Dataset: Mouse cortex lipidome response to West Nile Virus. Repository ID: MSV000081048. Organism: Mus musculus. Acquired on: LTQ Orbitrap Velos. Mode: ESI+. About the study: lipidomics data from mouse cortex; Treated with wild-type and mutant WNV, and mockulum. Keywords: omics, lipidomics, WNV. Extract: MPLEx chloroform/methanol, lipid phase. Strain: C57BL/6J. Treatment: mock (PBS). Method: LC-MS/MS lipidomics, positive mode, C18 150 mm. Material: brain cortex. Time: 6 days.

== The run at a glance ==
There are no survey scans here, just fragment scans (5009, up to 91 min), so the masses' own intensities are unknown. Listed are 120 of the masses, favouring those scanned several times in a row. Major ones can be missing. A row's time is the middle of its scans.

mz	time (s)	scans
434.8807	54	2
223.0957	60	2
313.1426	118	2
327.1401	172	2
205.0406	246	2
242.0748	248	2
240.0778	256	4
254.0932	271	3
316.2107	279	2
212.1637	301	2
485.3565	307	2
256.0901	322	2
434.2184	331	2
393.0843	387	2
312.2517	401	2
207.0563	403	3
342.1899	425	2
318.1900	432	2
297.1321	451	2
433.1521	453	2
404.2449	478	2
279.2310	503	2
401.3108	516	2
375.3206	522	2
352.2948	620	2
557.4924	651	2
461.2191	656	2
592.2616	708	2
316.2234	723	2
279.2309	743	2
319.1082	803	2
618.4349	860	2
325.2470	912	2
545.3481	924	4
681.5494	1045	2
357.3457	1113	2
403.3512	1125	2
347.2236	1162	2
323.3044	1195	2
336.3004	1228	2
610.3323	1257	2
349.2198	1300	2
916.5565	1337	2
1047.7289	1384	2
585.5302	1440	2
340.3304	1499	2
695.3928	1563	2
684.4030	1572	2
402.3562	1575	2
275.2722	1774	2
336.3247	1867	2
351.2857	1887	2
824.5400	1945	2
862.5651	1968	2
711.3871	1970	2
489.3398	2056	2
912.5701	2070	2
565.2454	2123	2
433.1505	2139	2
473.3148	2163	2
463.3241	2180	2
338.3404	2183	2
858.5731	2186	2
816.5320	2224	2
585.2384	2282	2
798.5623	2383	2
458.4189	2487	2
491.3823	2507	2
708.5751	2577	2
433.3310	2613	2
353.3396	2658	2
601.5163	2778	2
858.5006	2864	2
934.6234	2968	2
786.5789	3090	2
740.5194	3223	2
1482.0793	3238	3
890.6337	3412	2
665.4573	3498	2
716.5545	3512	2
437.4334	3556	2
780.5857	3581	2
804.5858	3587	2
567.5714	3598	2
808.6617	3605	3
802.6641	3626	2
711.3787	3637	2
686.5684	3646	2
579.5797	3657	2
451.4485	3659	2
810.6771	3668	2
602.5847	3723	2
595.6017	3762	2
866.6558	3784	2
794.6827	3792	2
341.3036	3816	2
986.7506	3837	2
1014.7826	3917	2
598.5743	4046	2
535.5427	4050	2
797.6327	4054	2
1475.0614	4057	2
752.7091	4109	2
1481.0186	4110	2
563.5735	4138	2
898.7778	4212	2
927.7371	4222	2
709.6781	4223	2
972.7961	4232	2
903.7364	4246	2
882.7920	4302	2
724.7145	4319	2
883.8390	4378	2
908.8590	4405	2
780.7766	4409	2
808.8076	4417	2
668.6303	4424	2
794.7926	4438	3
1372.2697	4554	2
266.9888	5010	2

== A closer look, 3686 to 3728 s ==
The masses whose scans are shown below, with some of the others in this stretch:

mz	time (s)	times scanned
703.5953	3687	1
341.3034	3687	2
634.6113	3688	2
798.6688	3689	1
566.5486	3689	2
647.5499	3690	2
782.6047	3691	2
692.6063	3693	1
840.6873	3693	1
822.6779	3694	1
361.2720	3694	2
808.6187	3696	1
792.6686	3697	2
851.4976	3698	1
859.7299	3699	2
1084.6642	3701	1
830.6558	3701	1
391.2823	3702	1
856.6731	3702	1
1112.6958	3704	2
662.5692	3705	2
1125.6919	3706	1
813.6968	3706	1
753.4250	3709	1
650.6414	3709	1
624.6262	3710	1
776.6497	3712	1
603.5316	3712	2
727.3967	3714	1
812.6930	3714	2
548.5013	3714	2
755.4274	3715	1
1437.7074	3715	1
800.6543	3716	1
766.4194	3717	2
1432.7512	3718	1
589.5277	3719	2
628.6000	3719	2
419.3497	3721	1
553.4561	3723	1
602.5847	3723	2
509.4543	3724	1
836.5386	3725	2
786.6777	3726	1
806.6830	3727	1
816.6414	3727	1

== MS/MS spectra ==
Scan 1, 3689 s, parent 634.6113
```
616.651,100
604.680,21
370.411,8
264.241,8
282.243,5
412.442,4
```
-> Ion formula C41H80NO3+; adduct and structure open. This scan alone may not settle the call. Some main peaks are unassigned, so the spectrum may be mixed.

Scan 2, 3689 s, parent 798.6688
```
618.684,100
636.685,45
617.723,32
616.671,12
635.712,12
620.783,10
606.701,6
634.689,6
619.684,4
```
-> Ion formula C47H90NO8+; adduct and structure open. The selected precursor is its M+2 isotope peak.

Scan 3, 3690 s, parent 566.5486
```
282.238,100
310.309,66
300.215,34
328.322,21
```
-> Ion formula probably C36H72NO3+. Some main peaks are unassigned, so the spectrum may be mixed.

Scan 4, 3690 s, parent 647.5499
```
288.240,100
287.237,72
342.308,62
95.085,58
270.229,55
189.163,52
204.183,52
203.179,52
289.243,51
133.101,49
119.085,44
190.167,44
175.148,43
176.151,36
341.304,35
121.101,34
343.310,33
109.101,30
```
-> Fragments with one fitting formula: 133.101 C10H13+, 121.101 C9H13+, 119.085 C9H11+, 109.101 C8H13+, 95.085 C7H11+.

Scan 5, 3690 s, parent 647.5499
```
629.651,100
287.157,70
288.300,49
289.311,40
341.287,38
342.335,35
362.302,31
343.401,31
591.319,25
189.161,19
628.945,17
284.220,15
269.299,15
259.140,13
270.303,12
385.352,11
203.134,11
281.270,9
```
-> Ion formula probably C41H73O5+. The selected precursor is its M+2 isotope peak.

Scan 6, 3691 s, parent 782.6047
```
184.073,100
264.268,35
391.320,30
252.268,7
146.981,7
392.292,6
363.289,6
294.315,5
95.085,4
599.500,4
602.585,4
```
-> Ion formula probably C45H85NO7P+.
Peak assignments: 95.085 = C7H11+; 184.073 = C5H15NO4P+; 252.268 = C17H34N+; 264.268 = C18H34N+; 294.315 = C20H40N+; 363.289 = C23H39O3+; 391.320 = C25H43O3+; 392.292 = C20H43NO4P+

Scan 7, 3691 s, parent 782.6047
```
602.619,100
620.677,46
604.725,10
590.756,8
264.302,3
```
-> Ion formula probably C45H85NO7P+. This scan alone may not settle the call.

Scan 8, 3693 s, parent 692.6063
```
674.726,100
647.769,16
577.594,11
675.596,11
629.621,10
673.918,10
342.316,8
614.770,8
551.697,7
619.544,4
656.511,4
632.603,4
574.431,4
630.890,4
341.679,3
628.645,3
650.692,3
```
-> Likely inorganic or metal-containing ion.

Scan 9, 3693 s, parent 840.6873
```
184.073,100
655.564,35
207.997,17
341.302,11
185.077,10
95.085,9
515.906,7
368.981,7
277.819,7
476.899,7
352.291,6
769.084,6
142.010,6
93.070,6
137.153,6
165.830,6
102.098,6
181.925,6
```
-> Fragments with one fitting formula: 95.085 C7H11+, 93.070 C7H9+.

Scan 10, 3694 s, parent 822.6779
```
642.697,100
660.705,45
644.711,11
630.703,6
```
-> Ion formula C49H92NO8+; adduct and structure open. This scan alone may not settle the call.

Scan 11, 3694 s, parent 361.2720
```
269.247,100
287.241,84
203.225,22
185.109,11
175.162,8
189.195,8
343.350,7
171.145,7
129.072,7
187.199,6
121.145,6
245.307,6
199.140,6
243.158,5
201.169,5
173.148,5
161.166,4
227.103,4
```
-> C23H37O3+; most likely C23H36O3 as [M+H]+. No structure assigned.

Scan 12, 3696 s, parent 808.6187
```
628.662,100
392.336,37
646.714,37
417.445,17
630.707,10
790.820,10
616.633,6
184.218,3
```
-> Ion formula probably C47H87NO7P+. This scan alone may not settle the call. Some main peaks are unassigned, so the spectrum may be mixed.

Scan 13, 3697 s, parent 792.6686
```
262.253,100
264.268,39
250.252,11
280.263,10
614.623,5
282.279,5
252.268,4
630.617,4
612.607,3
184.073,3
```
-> Tentatively the lipid HexCer 42:2;O2 (C48H91NO8, [M+H-H2O]+).
Peak assignments: 250.252 = C17H32N+; 252.268 = C17H34N+; 262.253 = C18H32N+; 264.268 = C18H34N+; 280.263 = C18H34NO+; 282.279 = C18H36NO+; 614.623 = C42H80NO+; 630.617 = C42H80NO2+

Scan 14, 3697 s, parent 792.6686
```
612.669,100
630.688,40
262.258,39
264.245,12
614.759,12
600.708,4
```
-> Ion formula C48H90NO7+; adduct and structure open. This scan alone may not settle the call.

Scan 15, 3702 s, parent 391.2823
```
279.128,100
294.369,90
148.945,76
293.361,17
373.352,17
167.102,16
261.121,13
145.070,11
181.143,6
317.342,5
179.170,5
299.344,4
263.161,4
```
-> Ion formula probably C24H39O4+. This scan alone may not settle the call. Some main peaks are unassigned, so the spectrum may be mixed.

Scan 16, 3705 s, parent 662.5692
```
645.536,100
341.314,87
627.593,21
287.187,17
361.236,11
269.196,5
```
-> Ion formula C41H76NO5+; adduct and structure open. This scan alone may not settle the call.

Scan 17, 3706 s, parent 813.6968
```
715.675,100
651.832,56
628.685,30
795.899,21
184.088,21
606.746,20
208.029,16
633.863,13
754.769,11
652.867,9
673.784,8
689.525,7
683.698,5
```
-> Ion formula probably C48H94NO8+. The selected precursor is its M+1 isotope peak.

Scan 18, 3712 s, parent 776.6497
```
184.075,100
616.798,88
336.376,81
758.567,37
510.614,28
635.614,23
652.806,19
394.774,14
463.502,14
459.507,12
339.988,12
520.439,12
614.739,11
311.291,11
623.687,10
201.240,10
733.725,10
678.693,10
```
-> Likely the lipid PC O-36:0 (C44H90NO7P, [M+H]+).

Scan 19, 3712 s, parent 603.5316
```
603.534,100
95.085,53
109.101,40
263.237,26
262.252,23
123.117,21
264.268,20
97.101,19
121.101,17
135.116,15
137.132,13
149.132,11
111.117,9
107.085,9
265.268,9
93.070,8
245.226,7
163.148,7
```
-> C39H71O4+; most likely C39H72O5 as [M+H-H2O]+. No structure assigned. Likely class: Glycerolipids.
Peak assignments: 93.070 = C7H9+; 95.085 = C7H11+; 97.101 = C7H13+; 107.085 = C8H11+; 109.101 = C8H13+; 111.117 = C8H15+; 121.101 = C9H13+; 123.117 = C9H15+; 135.116 = C10H15+; 137.132 = C10H17+; 149.132 = C11H17+; 163.148 = C12H19+; 245.226 = C18H29+; 603.534 = C39H71O4+ precursor

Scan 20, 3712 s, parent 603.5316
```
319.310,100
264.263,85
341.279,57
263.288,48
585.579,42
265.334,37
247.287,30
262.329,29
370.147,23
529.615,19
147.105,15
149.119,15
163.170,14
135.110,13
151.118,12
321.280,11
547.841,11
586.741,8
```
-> Ion formula C39H71O4+; adduct and structure open. This scan alone may not settle the call.

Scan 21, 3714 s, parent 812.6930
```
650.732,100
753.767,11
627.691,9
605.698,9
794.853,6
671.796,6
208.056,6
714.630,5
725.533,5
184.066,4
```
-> Ion formula C48H94NO8+; adduct and structure open. This scan alone may not settle the call.

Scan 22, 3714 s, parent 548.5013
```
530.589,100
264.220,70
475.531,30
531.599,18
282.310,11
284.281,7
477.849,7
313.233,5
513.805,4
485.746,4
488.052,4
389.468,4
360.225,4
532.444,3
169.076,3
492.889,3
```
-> Ion formula probably C35H66NO3+. This scan alone may not settle the call. Some main peaks are unassigned, so the spectrum may be mixed.

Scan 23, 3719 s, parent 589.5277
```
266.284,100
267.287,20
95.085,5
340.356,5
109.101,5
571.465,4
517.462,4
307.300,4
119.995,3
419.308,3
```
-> Ion formula probably C37H69N2O3+. This ion alone may not settle the call.
Peak assignments: 95.085 = C7H11+; 109.101 = C8H13+; 266.284 = C18H36N+; 340.356 = C22H46NO+; 517.462 = C34H61O3+ loss of C3H8N2

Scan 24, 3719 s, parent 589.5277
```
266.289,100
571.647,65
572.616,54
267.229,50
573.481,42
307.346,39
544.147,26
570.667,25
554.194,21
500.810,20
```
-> Ion formula probably C37H69N2O3+. This ion alone may not settle the call.

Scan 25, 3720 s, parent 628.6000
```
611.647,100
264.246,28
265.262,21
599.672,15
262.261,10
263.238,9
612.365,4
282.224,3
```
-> Ion formula C42H78NO2+; adduct and structure open. This scan alone may not settle the call. Some main peaks are unassigned, so the spectrum may be mixed.

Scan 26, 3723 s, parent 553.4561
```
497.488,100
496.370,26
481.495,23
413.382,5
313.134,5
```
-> Ion formula probably C35H62NaO3+. This ion alone may not settle the call.

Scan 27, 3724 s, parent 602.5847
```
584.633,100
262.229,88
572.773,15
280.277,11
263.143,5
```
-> Ion formula C40H76NO2+; adduct and structure open. This scan alone may not settle the call.

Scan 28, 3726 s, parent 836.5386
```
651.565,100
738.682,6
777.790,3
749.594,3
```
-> Ion formula C46H79NO10P+; adduct and structure open. This scan alone may not settle the call.

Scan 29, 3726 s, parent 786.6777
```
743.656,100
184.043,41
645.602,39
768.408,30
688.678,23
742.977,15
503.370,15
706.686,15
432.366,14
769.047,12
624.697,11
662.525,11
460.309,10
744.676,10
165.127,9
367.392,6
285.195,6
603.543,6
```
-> Ion formula probably C46H92NO8+. This scan alone may not settle the call.

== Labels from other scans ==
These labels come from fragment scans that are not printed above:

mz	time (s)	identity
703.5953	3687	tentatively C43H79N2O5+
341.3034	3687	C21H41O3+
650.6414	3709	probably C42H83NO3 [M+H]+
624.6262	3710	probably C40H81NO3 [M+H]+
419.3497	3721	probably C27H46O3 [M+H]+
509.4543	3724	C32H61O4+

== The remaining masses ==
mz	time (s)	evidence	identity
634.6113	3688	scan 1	probably C41H80NO3+ (the spectrum may be mixed)
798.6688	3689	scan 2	perhaps an isotope peak of C47H90NO8+
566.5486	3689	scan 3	tentatively C36H72NO3+ (the spectrum may be mixed)
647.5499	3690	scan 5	perhaps an isotope peak of C41H73O5+
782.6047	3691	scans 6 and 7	tentatively C45H85NO7P+
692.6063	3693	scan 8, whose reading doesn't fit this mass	unknown
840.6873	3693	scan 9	unknown
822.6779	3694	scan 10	probably C49H92NO8+
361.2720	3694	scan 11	probably C23H36O3 [M+H]+
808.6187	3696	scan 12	tentatively C47H87NO7P+ (the spectrum may be mixed)
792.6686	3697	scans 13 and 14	tentatively HexCer 42:2;O2, C48H91NO8 [M+H-H2O]+
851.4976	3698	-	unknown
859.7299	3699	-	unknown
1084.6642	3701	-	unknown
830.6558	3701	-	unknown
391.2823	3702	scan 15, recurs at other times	tentatively C24H39O4+ (the spectrum may be mixed) (perhaps background, or a peak's tail)
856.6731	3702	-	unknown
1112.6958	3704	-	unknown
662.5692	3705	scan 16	probably C41H76NO5+
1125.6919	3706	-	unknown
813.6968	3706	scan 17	perhaps an isotope peak of C48H94NO8+
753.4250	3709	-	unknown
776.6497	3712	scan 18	likely PC O-36:0, C44H90NO7P [M+H]+
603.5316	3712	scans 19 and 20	probably C39H72O5 [M+H-H2O]+
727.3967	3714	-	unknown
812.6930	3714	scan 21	probably C48H94NO8+
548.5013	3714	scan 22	tentatively C35H66NO3+ (the spectrum may be mixed)
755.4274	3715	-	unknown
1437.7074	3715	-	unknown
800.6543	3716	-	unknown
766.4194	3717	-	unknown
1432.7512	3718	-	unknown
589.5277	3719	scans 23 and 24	tentatively C37H69N2O3+
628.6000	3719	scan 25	probably C42H78NO2+ (the spectrum may be mixed)
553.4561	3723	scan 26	tentatively C35H62NaO3+
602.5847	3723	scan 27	probably C40H76NO2+
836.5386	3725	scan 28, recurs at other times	probably C46H79NO10P+ (perhaps background, or a peak's tail)
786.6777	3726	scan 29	tentatively C46H92NO8+
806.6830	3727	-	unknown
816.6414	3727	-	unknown